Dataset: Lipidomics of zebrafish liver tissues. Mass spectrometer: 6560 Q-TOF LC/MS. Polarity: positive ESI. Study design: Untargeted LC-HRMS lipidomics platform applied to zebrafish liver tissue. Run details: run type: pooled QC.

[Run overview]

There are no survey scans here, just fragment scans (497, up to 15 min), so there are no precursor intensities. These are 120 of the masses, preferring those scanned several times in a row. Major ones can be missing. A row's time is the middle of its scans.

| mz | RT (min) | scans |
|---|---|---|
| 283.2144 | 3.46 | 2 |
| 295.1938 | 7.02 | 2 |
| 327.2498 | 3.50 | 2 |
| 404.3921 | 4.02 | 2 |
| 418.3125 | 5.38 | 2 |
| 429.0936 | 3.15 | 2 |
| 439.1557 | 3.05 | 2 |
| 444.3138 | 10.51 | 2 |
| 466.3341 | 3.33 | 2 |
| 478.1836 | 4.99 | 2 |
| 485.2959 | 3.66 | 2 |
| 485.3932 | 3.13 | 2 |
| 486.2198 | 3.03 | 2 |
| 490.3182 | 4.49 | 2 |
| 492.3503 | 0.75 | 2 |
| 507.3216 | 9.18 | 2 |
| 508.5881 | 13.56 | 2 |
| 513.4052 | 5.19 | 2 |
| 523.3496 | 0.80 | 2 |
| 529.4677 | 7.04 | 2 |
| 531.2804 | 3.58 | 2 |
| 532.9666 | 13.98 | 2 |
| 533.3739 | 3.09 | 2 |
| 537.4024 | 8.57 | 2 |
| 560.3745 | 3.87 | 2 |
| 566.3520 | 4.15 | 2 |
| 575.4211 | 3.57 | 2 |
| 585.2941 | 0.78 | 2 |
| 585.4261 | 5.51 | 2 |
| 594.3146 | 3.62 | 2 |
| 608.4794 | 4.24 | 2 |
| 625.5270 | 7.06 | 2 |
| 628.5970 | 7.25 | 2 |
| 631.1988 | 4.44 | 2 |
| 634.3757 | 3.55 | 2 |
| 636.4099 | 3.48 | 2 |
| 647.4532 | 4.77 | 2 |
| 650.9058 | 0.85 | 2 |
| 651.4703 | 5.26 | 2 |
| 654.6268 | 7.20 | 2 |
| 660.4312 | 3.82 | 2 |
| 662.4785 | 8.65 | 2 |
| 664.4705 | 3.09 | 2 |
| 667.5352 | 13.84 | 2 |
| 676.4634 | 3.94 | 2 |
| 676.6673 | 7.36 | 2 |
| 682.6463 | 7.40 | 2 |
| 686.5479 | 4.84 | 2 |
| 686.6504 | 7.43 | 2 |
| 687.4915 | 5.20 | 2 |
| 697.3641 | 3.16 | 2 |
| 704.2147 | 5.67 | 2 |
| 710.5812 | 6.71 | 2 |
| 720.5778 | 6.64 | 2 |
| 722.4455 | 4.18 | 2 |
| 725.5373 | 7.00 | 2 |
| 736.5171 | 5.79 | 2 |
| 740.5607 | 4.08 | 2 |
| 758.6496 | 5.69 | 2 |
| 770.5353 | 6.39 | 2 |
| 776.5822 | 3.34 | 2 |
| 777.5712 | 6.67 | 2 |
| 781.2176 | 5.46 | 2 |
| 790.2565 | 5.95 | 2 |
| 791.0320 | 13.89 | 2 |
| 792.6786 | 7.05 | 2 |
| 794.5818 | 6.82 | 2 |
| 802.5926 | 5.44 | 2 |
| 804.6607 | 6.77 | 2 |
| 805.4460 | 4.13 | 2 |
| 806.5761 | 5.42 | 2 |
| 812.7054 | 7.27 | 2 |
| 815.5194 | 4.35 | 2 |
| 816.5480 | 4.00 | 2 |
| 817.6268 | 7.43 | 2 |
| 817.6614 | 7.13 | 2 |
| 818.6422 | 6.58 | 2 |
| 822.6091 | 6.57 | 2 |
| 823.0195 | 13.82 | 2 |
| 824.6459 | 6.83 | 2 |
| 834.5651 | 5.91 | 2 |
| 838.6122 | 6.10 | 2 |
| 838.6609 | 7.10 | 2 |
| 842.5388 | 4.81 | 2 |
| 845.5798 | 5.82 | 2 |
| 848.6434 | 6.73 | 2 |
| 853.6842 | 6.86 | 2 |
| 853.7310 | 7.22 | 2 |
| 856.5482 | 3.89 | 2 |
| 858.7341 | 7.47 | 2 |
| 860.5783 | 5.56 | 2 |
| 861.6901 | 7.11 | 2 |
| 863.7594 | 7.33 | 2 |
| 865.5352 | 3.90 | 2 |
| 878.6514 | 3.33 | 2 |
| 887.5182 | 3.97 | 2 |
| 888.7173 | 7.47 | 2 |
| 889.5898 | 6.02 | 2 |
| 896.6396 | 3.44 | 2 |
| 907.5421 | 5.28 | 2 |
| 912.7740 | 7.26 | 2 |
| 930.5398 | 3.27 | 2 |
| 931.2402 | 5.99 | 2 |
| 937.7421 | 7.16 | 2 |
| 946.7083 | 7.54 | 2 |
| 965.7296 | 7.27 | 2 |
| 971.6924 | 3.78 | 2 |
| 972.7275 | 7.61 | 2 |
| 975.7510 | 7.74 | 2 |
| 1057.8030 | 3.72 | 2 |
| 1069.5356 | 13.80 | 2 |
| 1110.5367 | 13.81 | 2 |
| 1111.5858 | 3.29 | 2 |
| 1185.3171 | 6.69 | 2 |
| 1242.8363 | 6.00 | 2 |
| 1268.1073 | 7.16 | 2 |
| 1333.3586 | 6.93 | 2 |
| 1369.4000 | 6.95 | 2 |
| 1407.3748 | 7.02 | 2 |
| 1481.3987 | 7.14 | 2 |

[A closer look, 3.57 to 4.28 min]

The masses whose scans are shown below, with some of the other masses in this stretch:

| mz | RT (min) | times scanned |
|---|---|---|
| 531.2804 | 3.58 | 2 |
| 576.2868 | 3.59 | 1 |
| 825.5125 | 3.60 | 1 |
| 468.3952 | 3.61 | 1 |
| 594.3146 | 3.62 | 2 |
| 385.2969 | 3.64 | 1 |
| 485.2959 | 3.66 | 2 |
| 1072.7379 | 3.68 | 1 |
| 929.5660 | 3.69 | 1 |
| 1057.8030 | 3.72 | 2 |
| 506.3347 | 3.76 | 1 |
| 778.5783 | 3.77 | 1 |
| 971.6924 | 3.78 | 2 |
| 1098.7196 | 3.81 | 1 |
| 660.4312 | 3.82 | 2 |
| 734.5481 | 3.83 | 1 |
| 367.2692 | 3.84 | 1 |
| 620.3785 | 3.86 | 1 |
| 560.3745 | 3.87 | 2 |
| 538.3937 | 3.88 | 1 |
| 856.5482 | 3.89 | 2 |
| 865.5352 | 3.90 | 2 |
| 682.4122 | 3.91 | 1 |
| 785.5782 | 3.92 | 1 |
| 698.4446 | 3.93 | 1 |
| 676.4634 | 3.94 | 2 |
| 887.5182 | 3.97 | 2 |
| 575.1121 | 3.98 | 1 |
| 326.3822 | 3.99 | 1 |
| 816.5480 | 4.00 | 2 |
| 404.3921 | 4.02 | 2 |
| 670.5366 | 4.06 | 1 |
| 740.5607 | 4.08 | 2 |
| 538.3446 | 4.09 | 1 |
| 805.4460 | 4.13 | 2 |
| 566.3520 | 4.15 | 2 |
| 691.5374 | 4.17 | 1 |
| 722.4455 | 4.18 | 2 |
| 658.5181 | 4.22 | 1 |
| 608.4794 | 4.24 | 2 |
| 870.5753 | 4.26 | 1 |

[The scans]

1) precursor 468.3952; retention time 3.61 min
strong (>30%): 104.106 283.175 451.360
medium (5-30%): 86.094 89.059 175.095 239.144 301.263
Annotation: Ion formula C24H54NO7+; adduct and structure open. Confidence 1.00. Class: Organooxygen compounds.
Peak formulas, by exact mass: 451.360: C24H51O7+ | 283.175: C12H27O7+

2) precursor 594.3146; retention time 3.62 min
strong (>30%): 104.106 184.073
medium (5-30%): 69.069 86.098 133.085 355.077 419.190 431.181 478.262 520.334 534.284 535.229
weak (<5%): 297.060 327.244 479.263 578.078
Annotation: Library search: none. Formula: undetermined. Small ions: 104.106 C5H14NO+, 69.069 C5H9+. Possible markers: 104.106 (choline).

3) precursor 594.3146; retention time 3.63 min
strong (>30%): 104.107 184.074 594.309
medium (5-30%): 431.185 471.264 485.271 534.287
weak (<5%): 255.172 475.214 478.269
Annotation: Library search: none. Formula: undetermined. Neutral losses: C2H4O2 to 534.287. Small ions: 104.107 C5H14NO+. Possible markers: 104.107 (choline).

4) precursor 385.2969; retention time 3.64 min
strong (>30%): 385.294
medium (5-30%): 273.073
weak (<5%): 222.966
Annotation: Tentative composition C20H42NaO5+. Another ion of the same compound would help confirm this.

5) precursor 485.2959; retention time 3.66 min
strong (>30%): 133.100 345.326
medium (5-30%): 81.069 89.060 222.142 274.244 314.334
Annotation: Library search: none. Formula: undetermined. Small ions: 133.100 C10H13+, 89.060 C4H9O2+.

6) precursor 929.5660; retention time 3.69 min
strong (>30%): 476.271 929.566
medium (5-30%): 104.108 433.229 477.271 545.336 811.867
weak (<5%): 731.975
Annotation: Tentative composition C42H88N2NaO14P2+. Confidence 0.60.
Peak formulas, by exact mass: 929.566: C42H88N2NaO14P2+ (precursor) | 545.336: C25H55O8P2+ | 104.108: C5H14NO+

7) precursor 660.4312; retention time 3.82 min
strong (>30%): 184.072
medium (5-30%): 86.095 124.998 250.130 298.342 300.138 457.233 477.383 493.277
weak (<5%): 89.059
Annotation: Tentative composition C34H63NO9P+. This scan alone may not settle the call. Confidence 0.65.
Peak formulas, by exact mass: 457.233: C23H38O7P+ | 184.072: C5H15NO4P+

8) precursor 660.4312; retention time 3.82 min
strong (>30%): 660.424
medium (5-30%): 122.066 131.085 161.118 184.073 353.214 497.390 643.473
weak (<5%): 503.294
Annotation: Tentative composition C34H63NO9P+. This scan alone may not settle the call. Confidence 0.66.
Peak formulas, by exact mass: 660.424: C34H63NO9P+ (precursor) | 353.214: C26H27N+• | 184.073: C5H15NO4P+ | 161.118: C8H17O3+ | 131.085: C10H11+

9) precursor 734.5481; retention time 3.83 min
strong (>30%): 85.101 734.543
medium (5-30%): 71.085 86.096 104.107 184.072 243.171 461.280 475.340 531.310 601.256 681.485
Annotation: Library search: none. Formula: undetermined. Small ions: 104.107 C5H14NO+, 86.096 C5H12N+, 85.101 C6H13+, 71.085 C5H11+. Possible markers: 104.107 (choline).

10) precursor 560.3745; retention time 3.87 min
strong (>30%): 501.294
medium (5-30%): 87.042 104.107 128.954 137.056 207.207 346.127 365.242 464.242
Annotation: C27H56NNaO7P+; most likely C27H56NO7P as [M+Na]+. No structure assigned. Confidence 0.87. Class: Glycerophospholipids. This scan alone may not settle the call.
Peak formulas, by exact mass: 501.294: C24H47NaO7P+ | 137.056: C6H10NaO2+ | 104.107: C5H14NO+

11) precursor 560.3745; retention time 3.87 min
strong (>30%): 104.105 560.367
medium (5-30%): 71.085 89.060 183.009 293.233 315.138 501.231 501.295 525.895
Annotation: Tentative composition C27H56NNaO7P+. This scan alone may not settle the call.

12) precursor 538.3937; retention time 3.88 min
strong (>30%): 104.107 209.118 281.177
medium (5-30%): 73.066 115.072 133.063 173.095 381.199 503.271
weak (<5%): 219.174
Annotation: Elutes with scan 10, and the two masses fit one molecule, C27H56NO7P, as [M+Na]+ there and [M+H]+ here. So this ion is probably C27H57NO7P+.

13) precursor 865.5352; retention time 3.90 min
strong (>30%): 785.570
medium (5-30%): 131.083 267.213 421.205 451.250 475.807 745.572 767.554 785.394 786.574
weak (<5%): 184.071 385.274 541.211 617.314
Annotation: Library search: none. Formula: undetermined. Neutral losses: SO3 to 785.570, H3PO4 to 767.554.

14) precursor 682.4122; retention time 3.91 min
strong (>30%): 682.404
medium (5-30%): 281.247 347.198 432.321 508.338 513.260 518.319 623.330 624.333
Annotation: Tentative composition C34H62NNaO9P+. Another ion of the same compound would help confirm this. Confidence 0.70.
Peak formulas, by exact mass: 682.404: C34H62NNaO9P+ (precursor) | 623.330: C31H53NaO9P+ | 281.247: C18H33O2+

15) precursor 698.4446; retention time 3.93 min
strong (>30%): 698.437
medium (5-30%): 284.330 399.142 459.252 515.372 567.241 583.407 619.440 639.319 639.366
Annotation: Tentative composition C35H66NNaO9P+.
Peak formulas, by exact mass: 698.437: C35H66NNaO9P+ (precursor) | 639.366: C32H57NaO9P+ | 583.407: C31H61NaO6P+ | 459.252: C23H40O7P+ | 399.142: C16H27NNaO7P+• | 284.330: C19H42N+

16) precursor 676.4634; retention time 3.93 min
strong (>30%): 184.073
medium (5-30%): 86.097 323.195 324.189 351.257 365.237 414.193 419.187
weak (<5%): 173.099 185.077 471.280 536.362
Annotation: Tentative composition C35H67NO9P+. This scan alone may not settle the call. Confidence 0.66.
Peak formulas, by exact mass: 351.257: C24H33NO+• | 184.073: C5H15NO4P+ | 86.097: C5H12N+

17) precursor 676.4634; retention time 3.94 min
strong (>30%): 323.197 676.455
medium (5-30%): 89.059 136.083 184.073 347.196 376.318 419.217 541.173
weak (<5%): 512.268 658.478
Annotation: Tentative composition C35H67NO9P+. This scan alone may not settle the call. Confidence 0.66.
Peak formulas, by exact mass: 676.455: C35H67NO9P+ (precursor) | 419.217: C20H36O7P+ | 347.196: C17H32O5P+ | 323.197: C15H32O5P+ | 184.073: C5H15NO4P+

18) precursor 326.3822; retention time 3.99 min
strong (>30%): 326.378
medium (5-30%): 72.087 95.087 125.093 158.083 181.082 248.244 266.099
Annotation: Tentative composition C22H48N+. This scan alone may not settle the call.

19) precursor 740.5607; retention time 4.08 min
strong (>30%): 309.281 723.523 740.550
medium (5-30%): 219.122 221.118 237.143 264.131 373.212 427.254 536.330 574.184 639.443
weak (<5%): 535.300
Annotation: Ion formula C38H78NO12+; adduct and structure open. This scan alone may not settle the call.

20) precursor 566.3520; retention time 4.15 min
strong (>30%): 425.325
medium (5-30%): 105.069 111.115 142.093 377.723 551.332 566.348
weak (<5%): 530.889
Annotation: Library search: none. Formula: undetermined. Neutral losses: C2H8NO4P to 425.325. Small ions: 105.069 C8H9+.

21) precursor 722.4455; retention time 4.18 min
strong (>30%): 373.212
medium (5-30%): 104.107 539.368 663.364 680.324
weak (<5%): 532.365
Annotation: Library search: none. Formula: undetermined. Neutral losses: C3H9N to 663.364. Small ions: 104.107 C5H14NO+.

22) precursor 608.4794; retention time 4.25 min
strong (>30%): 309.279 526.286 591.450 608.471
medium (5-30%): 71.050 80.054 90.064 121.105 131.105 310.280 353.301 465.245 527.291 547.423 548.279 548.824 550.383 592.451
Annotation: Ion formula C32H66NO9+; adduct and structure open. This scan alone may not settle the call.

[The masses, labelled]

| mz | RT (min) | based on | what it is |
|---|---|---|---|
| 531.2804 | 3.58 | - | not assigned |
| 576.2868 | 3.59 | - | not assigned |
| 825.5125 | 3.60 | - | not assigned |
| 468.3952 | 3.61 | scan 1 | C24H54NO7+ |
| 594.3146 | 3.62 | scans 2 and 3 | not assigned |
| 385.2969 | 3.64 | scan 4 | tentatively C20H42NaO5+ |
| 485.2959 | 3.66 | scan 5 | not assigned |
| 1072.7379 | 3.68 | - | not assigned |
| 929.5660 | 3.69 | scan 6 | tentatively C42H88N2NaO14P2+ |
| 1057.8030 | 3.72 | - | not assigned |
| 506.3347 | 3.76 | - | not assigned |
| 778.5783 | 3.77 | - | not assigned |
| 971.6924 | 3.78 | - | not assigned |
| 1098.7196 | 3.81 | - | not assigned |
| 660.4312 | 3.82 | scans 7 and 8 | tentatively C34H63NO9P+ |
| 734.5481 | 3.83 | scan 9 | not assigned |
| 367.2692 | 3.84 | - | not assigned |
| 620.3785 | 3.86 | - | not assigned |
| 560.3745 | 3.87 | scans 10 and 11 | probably C27H56NO7P [M+Na]+ |
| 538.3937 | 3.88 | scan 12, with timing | probably [M+H]+ of the molecule that gives 560.3745 (C27H56NO7P) |
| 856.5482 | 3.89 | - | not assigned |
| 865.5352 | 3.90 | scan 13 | not assigned |
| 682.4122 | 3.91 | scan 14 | tentatively C34H62NNaO9P+ |
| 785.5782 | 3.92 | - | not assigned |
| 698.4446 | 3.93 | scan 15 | tentatively C35H66NNaO9P+ |
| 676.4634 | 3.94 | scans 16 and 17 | tentatively C35H67NO9P+ |
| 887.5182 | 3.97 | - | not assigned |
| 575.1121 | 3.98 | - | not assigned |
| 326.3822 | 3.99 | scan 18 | tentatively C22H48N+ |
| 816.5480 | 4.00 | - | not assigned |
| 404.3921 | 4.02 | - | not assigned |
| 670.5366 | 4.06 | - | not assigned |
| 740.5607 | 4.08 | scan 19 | probably C38H78NO12+ |
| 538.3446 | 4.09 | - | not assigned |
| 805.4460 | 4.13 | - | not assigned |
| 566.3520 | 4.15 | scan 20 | not assigned |
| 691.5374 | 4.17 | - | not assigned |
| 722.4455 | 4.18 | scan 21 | not assigned |
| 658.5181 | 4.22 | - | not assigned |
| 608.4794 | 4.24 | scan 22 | probably C32H66NO9+ |
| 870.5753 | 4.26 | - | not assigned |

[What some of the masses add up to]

- At 3.87 min, 2 masses probably come from one molecule, C27H56NO7P: 560.3745 [M+Na]+ and 538.3937 [M+H]+.